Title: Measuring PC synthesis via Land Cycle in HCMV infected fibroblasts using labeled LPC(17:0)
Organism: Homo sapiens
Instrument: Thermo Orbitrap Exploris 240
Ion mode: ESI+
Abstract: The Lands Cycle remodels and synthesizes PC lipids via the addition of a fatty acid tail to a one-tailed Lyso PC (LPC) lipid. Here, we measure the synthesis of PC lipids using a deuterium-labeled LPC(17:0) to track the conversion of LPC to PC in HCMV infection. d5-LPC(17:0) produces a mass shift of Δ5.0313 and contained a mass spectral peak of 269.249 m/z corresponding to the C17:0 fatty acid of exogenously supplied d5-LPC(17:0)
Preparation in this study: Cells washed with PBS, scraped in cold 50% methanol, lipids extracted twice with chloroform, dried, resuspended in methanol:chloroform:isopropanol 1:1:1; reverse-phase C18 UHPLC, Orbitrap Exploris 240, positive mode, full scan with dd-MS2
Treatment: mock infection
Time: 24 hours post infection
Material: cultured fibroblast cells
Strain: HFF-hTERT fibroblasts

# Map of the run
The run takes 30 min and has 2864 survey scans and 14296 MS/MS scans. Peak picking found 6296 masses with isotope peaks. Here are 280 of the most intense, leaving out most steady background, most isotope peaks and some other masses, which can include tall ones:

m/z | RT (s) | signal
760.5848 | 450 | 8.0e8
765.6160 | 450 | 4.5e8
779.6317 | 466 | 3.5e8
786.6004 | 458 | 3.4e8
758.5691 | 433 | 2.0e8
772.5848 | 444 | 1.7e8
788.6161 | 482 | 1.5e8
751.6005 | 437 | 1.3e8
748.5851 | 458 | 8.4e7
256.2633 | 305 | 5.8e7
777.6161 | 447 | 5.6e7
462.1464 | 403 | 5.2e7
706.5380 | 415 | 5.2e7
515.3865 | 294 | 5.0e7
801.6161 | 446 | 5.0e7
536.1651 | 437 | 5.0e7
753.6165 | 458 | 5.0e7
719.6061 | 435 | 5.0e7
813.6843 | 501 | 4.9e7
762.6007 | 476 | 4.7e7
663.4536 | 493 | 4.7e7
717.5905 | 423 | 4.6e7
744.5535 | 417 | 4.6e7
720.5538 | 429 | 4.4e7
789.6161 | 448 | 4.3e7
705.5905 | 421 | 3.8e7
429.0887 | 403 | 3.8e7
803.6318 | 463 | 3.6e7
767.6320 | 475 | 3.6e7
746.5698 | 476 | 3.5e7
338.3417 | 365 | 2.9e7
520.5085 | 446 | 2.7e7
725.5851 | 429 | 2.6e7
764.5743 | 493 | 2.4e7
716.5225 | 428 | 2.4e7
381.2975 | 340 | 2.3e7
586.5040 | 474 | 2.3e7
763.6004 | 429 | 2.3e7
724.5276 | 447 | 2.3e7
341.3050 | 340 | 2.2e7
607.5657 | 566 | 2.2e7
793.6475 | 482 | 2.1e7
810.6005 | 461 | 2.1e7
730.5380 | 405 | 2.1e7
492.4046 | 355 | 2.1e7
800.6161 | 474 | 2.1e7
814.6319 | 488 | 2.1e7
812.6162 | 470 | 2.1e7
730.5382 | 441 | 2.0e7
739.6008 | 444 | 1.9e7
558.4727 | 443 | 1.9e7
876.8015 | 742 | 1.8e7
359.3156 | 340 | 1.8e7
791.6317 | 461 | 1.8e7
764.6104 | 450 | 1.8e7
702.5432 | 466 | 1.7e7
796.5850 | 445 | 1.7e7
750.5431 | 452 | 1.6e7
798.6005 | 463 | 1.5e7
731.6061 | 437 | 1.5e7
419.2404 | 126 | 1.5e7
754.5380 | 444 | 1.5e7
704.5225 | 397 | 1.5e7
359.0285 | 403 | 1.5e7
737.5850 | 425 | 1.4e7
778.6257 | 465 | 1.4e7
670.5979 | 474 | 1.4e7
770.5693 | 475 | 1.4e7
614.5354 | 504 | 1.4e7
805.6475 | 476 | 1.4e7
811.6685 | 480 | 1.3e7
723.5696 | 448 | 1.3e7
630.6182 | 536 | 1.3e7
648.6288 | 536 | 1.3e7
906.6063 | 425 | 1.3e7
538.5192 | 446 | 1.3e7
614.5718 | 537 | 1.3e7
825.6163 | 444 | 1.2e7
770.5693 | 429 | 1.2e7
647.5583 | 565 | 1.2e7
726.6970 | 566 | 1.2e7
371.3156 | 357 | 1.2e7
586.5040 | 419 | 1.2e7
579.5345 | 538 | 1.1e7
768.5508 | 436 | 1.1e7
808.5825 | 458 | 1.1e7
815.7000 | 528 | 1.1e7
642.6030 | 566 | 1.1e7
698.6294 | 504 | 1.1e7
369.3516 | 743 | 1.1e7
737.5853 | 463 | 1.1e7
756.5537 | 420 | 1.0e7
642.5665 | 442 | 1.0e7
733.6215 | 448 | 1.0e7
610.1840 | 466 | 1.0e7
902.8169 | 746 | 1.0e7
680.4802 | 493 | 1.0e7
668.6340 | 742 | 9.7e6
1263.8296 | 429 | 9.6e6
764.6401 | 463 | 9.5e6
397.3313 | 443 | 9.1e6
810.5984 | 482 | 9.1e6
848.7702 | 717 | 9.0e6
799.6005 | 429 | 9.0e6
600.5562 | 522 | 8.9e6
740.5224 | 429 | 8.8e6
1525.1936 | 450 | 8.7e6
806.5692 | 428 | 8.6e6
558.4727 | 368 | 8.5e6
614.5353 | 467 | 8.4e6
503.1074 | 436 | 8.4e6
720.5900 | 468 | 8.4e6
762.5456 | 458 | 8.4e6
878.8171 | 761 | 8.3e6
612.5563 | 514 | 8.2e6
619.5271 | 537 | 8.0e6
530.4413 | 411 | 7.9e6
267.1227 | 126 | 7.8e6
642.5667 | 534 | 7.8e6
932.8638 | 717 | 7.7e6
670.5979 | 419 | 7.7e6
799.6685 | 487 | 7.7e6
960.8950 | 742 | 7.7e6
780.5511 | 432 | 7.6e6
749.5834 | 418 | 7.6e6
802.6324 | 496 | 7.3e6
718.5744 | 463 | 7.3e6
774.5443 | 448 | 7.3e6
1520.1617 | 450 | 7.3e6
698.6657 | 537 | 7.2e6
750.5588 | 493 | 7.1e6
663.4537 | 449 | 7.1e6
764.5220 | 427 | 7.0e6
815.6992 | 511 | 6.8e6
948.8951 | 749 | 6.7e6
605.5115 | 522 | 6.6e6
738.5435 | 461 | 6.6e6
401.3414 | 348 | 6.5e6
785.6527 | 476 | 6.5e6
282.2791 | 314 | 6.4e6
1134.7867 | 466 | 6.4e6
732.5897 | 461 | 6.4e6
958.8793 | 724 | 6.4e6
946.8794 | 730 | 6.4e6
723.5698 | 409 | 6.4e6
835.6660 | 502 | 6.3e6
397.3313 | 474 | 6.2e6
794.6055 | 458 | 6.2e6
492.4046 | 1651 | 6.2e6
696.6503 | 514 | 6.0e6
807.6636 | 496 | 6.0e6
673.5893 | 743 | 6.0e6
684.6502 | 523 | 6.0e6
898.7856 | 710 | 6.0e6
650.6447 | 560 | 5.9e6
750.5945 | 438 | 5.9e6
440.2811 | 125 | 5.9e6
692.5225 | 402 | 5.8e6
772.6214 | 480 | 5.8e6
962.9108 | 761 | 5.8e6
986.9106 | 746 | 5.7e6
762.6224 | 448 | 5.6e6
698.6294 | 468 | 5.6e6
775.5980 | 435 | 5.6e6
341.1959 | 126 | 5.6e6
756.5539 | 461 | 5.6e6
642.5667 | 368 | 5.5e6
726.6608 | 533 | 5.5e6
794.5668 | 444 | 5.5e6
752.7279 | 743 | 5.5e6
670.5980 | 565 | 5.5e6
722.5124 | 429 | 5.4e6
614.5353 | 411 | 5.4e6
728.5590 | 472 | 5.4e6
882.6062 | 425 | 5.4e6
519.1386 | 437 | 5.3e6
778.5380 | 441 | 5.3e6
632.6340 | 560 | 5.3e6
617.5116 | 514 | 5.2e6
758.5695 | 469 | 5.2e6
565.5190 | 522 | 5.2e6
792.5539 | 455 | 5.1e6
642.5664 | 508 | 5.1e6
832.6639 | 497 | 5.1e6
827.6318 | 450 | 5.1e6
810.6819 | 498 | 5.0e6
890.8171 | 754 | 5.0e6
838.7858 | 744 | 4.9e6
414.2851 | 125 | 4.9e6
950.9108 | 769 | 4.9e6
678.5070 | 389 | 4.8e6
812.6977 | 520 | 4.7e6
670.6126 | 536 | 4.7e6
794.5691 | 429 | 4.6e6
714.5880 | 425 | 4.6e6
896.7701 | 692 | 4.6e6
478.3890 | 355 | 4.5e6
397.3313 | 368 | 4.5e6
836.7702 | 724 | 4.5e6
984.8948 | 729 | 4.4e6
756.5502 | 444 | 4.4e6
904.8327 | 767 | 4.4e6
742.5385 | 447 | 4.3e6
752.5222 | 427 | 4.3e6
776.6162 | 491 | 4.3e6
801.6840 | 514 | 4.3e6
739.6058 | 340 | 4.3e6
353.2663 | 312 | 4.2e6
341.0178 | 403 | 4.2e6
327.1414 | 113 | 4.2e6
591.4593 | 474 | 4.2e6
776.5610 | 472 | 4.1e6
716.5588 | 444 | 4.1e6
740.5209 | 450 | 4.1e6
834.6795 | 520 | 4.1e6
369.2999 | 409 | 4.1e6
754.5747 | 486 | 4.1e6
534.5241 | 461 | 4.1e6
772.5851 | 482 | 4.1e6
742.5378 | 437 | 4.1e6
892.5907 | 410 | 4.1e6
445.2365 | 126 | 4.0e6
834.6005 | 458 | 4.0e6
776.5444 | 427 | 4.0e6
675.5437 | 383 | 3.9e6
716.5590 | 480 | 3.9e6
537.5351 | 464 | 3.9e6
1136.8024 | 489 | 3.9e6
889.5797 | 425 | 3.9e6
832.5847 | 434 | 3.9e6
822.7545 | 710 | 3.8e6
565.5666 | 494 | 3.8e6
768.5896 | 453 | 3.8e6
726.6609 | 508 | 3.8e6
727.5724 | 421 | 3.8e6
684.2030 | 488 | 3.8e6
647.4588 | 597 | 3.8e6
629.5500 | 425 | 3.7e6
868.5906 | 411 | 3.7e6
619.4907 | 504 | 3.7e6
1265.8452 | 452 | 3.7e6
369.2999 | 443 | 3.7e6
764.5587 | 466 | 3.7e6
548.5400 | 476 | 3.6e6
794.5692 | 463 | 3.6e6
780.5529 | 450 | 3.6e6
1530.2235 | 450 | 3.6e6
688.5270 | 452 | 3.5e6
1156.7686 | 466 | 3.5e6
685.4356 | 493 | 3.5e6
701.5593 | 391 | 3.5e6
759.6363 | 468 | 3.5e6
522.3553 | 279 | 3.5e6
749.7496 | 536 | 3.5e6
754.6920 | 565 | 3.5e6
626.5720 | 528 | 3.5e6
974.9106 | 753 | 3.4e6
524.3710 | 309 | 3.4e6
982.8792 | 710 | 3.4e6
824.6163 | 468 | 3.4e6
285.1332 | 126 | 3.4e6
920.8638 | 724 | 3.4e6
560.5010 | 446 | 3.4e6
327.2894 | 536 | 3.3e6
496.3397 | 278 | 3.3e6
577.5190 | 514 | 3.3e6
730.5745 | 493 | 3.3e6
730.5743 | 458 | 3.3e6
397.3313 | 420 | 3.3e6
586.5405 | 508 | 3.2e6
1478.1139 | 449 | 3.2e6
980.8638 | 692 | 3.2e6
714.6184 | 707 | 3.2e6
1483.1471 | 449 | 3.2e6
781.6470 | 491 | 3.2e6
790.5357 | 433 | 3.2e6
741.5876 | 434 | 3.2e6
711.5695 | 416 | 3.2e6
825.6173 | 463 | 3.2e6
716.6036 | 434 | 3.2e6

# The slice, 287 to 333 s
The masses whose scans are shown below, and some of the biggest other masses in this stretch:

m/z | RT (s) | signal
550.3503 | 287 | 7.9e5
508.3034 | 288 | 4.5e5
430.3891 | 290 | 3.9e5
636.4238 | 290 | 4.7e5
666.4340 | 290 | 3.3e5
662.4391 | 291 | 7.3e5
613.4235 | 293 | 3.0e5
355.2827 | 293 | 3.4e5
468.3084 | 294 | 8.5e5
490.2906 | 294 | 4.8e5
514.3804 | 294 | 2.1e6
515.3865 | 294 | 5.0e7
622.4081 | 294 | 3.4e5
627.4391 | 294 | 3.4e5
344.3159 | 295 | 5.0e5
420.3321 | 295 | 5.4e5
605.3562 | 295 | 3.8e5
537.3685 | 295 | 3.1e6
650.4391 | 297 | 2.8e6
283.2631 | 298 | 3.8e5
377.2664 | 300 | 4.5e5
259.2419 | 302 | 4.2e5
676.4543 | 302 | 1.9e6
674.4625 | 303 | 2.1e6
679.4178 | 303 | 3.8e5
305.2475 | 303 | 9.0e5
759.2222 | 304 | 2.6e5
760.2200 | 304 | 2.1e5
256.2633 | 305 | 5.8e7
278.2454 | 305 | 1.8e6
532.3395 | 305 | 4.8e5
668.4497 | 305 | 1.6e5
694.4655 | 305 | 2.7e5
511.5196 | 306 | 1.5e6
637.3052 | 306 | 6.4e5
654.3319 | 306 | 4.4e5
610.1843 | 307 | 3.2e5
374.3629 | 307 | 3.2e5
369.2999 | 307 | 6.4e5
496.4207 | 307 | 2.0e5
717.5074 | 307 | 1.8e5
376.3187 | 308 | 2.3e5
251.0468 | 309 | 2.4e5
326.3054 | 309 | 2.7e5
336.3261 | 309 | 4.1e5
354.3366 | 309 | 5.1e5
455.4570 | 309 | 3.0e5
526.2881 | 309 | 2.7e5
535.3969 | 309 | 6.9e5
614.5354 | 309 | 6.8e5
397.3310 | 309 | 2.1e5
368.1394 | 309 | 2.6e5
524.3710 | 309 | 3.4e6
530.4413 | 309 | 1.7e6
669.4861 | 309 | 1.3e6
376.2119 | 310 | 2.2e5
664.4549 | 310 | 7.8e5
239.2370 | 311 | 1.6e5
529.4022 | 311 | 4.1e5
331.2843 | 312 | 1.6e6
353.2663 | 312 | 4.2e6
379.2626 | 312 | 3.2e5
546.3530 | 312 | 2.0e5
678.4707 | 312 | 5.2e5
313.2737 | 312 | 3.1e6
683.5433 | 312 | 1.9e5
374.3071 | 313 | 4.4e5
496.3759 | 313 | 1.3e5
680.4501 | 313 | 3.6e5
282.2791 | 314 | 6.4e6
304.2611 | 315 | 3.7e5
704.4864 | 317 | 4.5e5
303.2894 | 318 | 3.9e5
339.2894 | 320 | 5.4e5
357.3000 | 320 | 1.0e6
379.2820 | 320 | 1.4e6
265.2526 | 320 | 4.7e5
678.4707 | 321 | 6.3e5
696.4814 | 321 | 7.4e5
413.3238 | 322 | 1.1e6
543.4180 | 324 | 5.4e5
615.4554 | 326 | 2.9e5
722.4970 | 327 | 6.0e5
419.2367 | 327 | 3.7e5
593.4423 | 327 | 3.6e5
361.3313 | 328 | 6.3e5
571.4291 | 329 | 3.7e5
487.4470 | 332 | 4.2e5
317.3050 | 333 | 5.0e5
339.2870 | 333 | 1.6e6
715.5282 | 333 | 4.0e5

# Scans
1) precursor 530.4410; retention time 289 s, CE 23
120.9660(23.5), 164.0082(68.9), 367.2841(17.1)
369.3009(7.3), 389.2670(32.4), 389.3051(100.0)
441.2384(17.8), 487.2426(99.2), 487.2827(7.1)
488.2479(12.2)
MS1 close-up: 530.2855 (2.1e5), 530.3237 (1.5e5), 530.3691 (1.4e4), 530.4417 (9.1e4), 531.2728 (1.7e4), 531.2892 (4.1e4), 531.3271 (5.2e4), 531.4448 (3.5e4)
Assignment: Ion formula probably C30H60NO6+. This scan alone may not settle the call. Some main peaks are unassigned, so the spectrum may be mixed. The spectrum may be mixed.

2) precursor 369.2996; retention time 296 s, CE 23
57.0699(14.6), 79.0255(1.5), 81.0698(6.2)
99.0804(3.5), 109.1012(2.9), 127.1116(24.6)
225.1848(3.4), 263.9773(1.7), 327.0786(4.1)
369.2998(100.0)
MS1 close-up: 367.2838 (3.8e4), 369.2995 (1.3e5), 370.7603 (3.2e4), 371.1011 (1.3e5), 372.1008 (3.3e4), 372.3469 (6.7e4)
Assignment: Ion formula probably C22H41O4+.
Annotated peaks:
369.2998 precursor
225.1848 C14H25O2+ (loss of C8H16O2)
127.1116 C8H15O+
109.1012 C8H13+
99.0804 C6H11O+
81.0698 C6H9+
57.0699 C4H9+

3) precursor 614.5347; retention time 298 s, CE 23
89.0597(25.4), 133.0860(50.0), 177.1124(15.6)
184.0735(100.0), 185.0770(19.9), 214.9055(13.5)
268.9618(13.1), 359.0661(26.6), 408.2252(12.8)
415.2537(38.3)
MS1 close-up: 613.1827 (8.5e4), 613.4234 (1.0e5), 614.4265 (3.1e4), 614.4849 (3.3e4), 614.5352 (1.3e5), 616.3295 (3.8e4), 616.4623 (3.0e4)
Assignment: No formula scored well. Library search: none.

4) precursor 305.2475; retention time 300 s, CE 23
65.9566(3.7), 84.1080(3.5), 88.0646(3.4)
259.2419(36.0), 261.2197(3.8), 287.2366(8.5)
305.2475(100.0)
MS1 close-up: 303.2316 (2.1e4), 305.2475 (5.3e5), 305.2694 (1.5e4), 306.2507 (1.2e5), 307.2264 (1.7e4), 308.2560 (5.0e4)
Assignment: Ion C20H33O2+, likely [M+H]+ of C20H32O2; structure open.
Candidates for C20H32O2 [M+H]+, with the chance of each:
8-Abietenic acid, CC(C)C1CCC2=C(CCC3C(C)(C(=O)O)CCCC23C)C1 0.07
CCC1(C)C=C2CCC3C(C)(C(=O)O)CCCC3(C)C2CC1 0.03
other 0.90
Annotated peaks:
305.2475 precursor
287.2366 C20H31O+ (loss of H2O)
259.2419 C19H31+ (loss of CH2O2)

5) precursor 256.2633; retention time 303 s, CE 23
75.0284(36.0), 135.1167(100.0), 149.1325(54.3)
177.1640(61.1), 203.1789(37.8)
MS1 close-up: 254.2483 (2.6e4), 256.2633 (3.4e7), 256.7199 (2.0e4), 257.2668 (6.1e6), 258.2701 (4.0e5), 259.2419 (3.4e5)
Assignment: Ion formula probably C16H34NO+. Some main peaks are unassigned, so the spectrum may be mixed.

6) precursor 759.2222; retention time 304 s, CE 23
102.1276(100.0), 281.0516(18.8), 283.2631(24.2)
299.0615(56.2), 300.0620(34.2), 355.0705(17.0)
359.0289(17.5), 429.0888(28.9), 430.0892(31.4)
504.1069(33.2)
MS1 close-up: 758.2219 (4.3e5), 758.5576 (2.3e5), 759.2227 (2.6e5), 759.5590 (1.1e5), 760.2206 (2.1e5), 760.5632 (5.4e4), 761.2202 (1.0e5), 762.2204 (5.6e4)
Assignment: No formula scored well. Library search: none. The spectrum may be mixed.

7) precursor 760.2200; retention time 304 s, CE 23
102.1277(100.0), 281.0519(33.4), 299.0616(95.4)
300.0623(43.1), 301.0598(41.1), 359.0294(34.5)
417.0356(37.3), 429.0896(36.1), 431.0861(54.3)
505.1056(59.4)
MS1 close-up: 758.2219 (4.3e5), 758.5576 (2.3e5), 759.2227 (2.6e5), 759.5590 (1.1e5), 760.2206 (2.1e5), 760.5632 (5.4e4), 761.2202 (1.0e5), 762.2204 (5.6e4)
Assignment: No formula scored well. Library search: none.

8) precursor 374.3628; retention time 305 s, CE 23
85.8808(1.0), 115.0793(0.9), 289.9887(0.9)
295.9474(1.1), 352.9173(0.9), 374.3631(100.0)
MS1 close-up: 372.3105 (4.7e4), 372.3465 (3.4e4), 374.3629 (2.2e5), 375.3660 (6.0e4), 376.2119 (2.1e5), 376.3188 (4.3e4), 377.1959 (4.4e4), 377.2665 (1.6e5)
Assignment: Ion formula probably C22H48NO3+. This scan alone may not settle the call.

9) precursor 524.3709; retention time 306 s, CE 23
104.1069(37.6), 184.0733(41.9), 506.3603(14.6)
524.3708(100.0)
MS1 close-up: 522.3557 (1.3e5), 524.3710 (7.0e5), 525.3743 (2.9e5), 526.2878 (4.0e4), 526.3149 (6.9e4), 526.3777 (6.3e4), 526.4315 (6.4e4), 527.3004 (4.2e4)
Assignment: LPC 18:0, C26H54NO7P, [M+H]+; lysophosphatidylcholine by its class-specific fragments.
Annotated peaks:
524.3708 precursor
506.3603 C26H53NO6P+ (loss of H2O)
184.0733 C5H15NO4P+
104.1069 C5H14NO+

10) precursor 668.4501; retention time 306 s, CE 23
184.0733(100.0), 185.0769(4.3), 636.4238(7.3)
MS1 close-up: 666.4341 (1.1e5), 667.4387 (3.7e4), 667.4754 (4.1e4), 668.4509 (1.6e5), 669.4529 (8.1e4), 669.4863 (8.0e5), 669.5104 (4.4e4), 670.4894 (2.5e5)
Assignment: Ion C33H67NO10P+, likely [M+H]+ of C33H66NO10P; structure open.
Candidates for C33H66NO10P [M+H]+, with the chance of each:
CCCCCCCCCCCCCCCCCC(=O)OCC(COP(=O)([O-])OCC[N+](C)(C)C)OC(=O)CCCC(OC)OC (in silico) 0.07
other 0.93
Annotated peaks:
636.4238 C32H63NO9P+ (loss of CH4O)
184.0733 C5H15NO4P+

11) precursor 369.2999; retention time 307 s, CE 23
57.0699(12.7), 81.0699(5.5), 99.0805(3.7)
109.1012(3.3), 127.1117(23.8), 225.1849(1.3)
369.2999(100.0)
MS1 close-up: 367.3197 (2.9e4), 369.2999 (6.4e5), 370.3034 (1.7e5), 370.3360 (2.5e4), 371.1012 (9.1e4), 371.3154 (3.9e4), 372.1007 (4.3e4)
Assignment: The ion is C22H41O4+.
Annotated peaks:
369.2999 precursor
225.1849 C14H25O2+ (loss of C8H16O2)
127.1117 C8H15O+
109.1012 C8H13+
99.0805 C6H11O+
81.0699 C6H9+
57.0699 C4H9+

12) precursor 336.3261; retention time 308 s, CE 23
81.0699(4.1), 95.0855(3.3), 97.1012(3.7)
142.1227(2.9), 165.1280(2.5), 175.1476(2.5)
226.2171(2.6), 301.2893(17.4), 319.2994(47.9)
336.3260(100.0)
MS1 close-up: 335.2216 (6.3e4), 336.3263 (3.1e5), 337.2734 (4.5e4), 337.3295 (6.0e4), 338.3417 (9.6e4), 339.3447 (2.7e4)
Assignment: The ion is C22H42NO+.
Annotated peaks:
336.3260 precursor
319.2994 C22H39O+ (loss of NH3)
301.2893 C22H37+ (loss of H2O + NH3)
226.2171 C14H28NO+ (loss of C8H14)
175.1476 C13H19+
165.1280 C11H17O+ (loss of C11H25N)
142.1227 C8H16NO+ (loss of C14H26)
97.1012 C7H13+
95.0855 C7H11+
81.0699 C6H9+

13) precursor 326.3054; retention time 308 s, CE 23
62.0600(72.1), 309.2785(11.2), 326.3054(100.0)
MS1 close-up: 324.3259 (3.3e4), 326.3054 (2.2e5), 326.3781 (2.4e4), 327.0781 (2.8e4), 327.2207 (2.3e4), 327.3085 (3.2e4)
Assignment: Tentatively the lipid NAE 18:1 (C20H39NO2, [M+H]+).
Annotated peaks:
326.3054 precursor
309.2785 C20H37O2+ (loss of NH3)
62.0600 C2H8NO+

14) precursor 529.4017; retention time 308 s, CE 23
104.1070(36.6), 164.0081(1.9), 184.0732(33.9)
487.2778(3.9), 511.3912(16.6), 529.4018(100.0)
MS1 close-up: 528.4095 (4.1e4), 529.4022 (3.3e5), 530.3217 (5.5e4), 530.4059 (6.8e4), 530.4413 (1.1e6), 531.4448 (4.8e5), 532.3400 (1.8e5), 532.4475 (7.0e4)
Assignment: Mass differences fit H2O to 511.3912. No formula scored well. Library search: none.

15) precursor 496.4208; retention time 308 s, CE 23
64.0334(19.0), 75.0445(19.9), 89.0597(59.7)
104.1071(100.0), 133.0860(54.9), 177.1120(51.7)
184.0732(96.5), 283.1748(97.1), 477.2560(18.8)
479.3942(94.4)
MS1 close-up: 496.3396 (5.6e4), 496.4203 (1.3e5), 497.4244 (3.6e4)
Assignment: Mass differences fit NH3 to 479.3942. No formula scored well. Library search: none.

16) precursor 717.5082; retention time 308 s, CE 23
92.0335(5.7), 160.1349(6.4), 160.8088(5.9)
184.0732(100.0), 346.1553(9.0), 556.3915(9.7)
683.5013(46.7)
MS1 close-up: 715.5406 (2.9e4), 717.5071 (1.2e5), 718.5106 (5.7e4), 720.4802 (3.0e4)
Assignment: Candidate ion formulas, none certain: C46H69O6+, score 0.54. If right, neutral C46H68O6, [M+H]+. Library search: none.

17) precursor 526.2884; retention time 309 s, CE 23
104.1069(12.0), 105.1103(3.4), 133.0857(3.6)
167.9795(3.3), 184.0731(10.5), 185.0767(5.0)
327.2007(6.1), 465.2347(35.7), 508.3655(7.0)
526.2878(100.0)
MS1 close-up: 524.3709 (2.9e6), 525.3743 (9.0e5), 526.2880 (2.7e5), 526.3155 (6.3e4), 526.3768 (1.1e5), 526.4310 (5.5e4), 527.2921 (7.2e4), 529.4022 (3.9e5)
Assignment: Candidate ion formulas, none certain: C27H41N3NaO6+, score 0.24. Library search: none.

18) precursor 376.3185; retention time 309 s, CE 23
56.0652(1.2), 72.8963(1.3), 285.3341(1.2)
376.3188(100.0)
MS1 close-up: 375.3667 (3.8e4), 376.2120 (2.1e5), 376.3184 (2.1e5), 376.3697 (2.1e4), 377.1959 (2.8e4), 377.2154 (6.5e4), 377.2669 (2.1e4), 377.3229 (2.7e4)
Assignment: The ion is C22H43NNaO2+. Another ion of the same compound would help confirm this. The spectrum may be mixed.

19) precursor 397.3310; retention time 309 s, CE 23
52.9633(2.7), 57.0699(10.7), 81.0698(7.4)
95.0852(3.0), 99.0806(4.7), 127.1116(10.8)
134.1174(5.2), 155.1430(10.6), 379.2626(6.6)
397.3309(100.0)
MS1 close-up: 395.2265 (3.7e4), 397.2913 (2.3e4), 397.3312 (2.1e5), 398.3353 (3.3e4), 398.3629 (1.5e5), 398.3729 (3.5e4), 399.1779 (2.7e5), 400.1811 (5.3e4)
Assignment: Ion formula probably C24H45O4+.
Annotated peaks:
397.3309 precursor
155.1430 C10H19O+
127.1116 C8H15O+
99.0806 C6H11O+
95.0852 C7H11+
81.0698 C6H9+
57.0699 C4H9+

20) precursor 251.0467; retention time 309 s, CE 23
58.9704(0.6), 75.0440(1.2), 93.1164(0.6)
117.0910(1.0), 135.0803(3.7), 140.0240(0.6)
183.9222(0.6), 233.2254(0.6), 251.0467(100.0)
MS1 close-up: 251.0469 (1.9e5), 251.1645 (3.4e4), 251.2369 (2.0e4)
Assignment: Candidate ion formulas, none certain: C12H12O4P+, score 0.53. If right, neutral C12H11O4P, [M+H]+. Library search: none.

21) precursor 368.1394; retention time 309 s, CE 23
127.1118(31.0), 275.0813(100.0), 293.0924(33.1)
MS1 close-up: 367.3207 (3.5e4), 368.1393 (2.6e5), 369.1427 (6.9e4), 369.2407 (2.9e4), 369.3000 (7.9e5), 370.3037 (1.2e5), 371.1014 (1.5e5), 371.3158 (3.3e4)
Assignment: Likely O=C(Nc1ccccc1)c1cc2ccccc2c(N=Nc2ccccc2)c1O (C23H17N3O2, [M+H]+).
Candidates for C23H17N3O2 [M+H]+, with the chance of each:
O=C(Nc1ccccc1)c1cc2ccccc2c(N=Nc2ccccc2)c1O 0.70
other 0.30
Annotated peaks:
275.0813 C17H11N2O2+ from *C(=O)c1cc2ccccc2c(N=Nc2ccccc2)c1O

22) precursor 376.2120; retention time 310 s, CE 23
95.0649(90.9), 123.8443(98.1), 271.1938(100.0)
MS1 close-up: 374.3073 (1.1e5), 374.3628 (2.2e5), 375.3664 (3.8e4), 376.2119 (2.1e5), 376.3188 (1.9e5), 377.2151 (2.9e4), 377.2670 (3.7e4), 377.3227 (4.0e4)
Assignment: Ion formula probably C21H30NO5+. This scan alone may not settle the call.

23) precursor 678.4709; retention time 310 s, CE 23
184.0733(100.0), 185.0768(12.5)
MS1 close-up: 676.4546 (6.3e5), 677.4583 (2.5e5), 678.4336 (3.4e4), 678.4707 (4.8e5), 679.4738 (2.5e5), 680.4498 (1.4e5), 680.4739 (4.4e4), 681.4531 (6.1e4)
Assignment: Ion formula probably C35H69NO9P+. This scan alone may not settle the call.
Annotated peaks:
184.0733 C5H15NO4P+

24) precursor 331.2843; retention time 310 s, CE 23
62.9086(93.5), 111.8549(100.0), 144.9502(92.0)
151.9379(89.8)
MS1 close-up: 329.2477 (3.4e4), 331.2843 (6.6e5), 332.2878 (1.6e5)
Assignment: The ion is C19H39O4+. Another ion of the same compound would help confirm this.

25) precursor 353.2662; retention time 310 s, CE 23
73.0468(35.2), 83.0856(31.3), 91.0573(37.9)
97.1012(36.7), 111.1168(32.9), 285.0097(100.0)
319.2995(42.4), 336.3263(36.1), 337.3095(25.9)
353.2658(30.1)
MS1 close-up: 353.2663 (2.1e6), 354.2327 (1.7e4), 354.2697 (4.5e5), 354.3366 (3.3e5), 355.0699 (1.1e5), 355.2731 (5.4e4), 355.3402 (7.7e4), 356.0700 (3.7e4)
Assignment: Reads as siloxane background ion. This scan alone may not settle the call.

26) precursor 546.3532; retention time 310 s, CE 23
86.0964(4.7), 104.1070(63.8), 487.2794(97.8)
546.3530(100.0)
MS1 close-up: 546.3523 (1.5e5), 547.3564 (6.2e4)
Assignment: Tentatively the lipid LPC 18:0 (C26H54NO7P, [M+Na]+).
Annotated peaks:
546.3530 precursor
487.2794 C23H45NaO7P+ (loss of C3H9N)
104.1070 C5H14NO+
86.0964 C5H12N+

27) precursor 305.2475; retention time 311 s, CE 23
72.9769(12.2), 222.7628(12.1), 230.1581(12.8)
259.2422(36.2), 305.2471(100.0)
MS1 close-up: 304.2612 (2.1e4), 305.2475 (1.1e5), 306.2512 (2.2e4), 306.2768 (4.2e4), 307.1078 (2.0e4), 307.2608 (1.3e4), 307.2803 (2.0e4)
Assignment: The ion is C20H33O2+.

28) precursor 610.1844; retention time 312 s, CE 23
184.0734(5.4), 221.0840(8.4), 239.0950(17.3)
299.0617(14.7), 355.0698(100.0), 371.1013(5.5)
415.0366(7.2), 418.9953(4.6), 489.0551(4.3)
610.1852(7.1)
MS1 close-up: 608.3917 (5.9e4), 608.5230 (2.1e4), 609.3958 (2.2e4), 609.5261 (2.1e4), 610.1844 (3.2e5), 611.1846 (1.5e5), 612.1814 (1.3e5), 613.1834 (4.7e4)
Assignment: Reads as siloxane background ion.

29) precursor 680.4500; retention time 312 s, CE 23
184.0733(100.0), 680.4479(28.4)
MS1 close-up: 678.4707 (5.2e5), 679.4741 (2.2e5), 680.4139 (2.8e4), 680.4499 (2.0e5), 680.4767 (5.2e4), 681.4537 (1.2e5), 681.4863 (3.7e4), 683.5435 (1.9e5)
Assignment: The ion is C34H67NO10P+.
Annotated peaks:
680.4479 precursor
184.0733 C5H15NO4P+

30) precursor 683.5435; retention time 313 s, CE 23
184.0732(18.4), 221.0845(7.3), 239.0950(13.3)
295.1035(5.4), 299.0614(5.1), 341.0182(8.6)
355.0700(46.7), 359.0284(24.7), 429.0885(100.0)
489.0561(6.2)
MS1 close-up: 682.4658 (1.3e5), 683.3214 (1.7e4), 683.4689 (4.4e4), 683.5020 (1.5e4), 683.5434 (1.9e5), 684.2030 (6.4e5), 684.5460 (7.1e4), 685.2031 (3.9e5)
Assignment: Reads as siloxane background ion. The spectrum may be mixed.

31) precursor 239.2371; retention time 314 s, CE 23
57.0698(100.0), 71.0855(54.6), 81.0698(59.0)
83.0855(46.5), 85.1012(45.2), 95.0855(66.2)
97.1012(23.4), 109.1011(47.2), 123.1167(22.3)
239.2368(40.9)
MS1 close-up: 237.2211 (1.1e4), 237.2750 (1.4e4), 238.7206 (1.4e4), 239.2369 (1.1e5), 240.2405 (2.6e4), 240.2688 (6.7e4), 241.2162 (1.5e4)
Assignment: The ion is C16H31O+.
Annotated peaks:
239.2368 precursor
123.1167 C9H15+ (loss of C7H16O)
109.1011 C8H13+ (loss of C8H18O)
97.1012 C7H13+ (loss of C9H18O)
95.0855 C7H11+ (loss of C9H20O)
85.1012 C6H13+ (loss of C10H18O)
83.0855 C6H11+ (loss of C10H20O)
81.0698 C6H9+ (loss of C10H22O)
71.0855 C5H11+ (loss of C11H20O)
57.0698 C4H9+ (loss of C12H22O)

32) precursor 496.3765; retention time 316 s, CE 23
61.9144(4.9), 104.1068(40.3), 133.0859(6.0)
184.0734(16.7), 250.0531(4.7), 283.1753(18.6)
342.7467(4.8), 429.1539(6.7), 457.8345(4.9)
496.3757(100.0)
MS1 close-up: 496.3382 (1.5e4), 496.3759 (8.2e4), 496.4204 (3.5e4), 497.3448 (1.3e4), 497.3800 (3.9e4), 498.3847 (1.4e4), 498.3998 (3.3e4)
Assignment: Ion C25H55NO6P+, likely [M+H]+ of C25H54NO6P; structure open.
Candidates for C25H54NO6P [M+H]+, with the chance of each:
1-O-Hexadecyl-2-O-methyl-rac-glycero-3-phosphocholine, CCCCCCCCCCCCCCCCOCC(COP(=O)([O-])OCC[N+](C)(C)C)OC 0.10
1-O-hexadecyl-2-C-methyl-3-phosphatidylcholine, CCCCCCCCCCCCCCCCOCC(C)(O)COP(=O)([O-])OCC[N+](C)(C)C 0.06
other 0.84
Annotated peaks:
496.3757 precursor
184.0734 C5H15NO4P+
104.1068 C5H14NO+

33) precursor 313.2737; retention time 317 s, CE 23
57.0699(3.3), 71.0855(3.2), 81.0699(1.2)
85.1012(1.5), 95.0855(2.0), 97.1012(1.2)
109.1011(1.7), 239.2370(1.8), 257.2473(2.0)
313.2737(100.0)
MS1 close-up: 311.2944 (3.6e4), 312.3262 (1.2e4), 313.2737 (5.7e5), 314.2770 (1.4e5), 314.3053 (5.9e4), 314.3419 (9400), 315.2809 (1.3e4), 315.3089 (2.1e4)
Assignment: [M+H-H2O]+ of MG 16:0, C19H38O4.
Annotated peaks:
313.2737 precursor
257.2473 C16H33O2+ (loss of C3H4O)
239.2370 C16H31O+ (loss of C3H6O2)
109.1011 C8H13+
97.1012 C7H13+
95.0855 C7H11+
85.1012 C6H13+
81.0699 C6H9+
71.0855 C5H11+
57.0699 C4H9+

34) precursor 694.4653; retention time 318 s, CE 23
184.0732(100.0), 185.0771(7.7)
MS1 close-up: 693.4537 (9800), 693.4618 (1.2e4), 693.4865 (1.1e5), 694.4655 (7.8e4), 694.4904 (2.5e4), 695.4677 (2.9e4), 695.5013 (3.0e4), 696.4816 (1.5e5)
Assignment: Ion formula probably C35H69NO10P+. Another ion of the same compound would help confirm this.
Annotated peaks:
184.0732 C5H15NO4P+

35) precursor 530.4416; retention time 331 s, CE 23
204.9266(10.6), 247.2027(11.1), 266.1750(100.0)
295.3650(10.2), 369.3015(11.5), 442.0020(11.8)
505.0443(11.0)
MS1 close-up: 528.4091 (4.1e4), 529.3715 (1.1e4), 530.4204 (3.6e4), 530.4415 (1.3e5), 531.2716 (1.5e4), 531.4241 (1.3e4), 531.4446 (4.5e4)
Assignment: Ion formula probably C30H60NO6+.
Annotated peaks:
266.1750 C15H24NO3+

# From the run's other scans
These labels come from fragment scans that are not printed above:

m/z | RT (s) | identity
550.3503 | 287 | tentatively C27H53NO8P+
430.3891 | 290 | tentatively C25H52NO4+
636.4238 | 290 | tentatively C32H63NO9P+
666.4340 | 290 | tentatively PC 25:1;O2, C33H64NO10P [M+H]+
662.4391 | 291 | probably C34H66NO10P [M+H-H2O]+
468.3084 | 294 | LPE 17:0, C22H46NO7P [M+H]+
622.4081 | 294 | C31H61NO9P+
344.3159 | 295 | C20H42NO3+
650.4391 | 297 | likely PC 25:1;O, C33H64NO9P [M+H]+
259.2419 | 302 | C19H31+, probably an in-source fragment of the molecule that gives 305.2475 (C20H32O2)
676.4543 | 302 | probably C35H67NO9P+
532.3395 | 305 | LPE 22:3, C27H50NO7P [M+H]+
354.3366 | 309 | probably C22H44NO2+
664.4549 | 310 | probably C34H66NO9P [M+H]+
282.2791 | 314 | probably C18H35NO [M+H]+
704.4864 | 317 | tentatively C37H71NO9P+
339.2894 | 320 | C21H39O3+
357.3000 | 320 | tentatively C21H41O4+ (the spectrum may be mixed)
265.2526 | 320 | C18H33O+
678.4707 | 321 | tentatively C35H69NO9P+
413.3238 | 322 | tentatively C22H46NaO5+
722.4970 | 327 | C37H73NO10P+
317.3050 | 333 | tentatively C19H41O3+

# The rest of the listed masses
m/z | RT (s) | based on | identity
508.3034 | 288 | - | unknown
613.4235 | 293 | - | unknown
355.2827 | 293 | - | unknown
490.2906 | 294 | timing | probably [M+Na]+ of the molecule that gives 468.3084 (LPE 17:0)
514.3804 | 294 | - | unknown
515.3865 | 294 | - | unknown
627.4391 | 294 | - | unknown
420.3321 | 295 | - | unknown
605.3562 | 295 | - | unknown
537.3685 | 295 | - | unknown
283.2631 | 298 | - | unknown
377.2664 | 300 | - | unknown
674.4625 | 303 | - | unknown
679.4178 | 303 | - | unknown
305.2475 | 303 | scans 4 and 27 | probably C20H32O2 [M+H]+
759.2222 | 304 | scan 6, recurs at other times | unknown (perhaps background, or a peak's tail)
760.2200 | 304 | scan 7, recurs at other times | unknown (perhaps background, or a peak's tail)
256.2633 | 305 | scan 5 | tentatively C16H34NO+ (the spectrum may be mixed), which with 278.2454 and 511.5196 fits [M+H]+ of C16H33NO
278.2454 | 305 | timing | probably [M+Na]+ of the molecule that gives 256.2633 (tentatively C16H33NO)
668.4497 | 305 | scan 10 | probably C33H66NO10P [M+H]+
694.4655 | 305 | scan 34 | tentatively C35H69NO10P+
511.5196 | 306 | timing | probably [2M+H]+ of the molecule that gives 256.2633 (tentatively C16H33NO)
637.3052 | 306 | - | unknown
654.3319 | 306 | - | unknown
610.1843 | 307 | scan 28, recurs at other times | probably a siloxane background ion (perhaps background, or a peak's tail)
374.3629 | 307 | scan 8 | tentatively C22H48NO3+
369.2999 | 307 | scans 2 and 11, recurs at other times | tentatively C22H41O4+ (perhaps background, or a peak's tail)
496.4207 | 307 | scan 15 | unknown
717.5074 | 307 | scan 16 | unknown
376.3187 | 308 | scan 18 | probably C22H43NNaO2+ (the spectrum may be mixed)
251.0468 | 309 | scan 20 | unknown
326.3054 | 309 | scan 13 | tentatively NAE 18:1, C20H39NO2 [M+H]+
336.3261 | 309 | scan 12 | C22H42NO+
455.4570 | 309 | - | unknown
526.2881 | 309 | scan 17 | unknown
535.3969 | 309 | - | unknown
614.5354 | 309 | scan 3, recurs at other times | unknown (perhaps background, or a peak's tail)
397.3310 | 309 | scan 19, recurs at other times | tentatively C24H45O4+ (perhaps background, or a peak's tail)
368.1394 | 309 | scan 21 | likely O=C(Nc1ccccc1)c1cc2ccccc2c(N=Nc2ccccc2)c1O, C23H17N3O2 [M+H]+
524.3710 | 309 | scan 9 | LPC 18:0, C26H54NO7P [M+H]+
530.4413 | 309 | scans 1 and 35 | tentatively C30H60NO6+ (the spectrum may be mixed)
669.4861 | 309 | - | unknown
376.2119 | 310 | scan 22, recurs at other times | tentatively C21H30NO5+ (perhaps background, or a peak's tail)
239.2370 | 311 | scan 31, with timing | C16H31O+, probably an in-source fragment of the molecule that gives 313.2737 (MG 16:0)
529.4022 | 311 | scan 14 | unknown
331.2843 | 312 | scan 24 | probably C19H39O4+
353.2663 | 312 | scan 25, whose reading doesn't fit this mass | unknown
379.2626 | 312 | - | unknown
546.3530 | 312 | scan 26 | tentatively LPC 18:0, C26H54NO7P [M+Na]+
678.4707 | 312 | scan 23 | tentatively C35H69NO9P+
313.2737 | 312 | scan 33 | MG 16:0, C19H38O4 [M+H-H2O]+
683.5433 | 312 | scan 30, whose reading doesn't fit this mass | unknown
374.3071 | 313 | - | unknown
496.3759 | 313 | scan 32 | probably C25H54NO6P [M+H]+
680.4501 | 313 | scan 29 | C34H67NO10P+
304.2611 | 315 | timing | probably [M+Na]+ of the molecule that gives 282.2791 (C18H35NO)
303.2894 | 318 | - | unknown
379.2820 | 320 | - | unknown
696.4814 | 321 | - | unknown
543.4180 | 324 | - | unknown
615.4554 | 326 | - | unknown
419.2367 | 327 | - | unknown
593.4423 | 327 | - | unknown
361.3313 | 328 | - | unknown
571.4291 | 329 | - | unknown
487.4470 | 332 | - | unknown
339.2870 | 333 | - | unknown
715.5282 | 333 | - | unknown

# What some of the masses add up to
- At 294 s, 2 masses probably come from one molecule, LPE 17:0 (C22H46NO7P): 468.3084 [M+H]+ and 490.2906 [M+Na]+.
- At 303 s, 2 masses probably come from one molecule, C20H32O2: 305.2475 [M+H]+ and 259.2419 fragment.
- At 305 s, 3 masses probably come from one molecule, C16H33NO: 256.2633 [M+H]+, 278.2454 [M+Na]+ and 511.5196 [2M+H]+.
- At 312 s, 2 masses probably come from one molecule, MG 16:0 (C19H38O4): 313.2737 [M+H-H2O]+ and 239.2370 fragment.
- At 314 s, 2 masses probably come from one molecule, C18H35NO: 282.2791 [M+H]+ and 304.2611 [M+Na]+.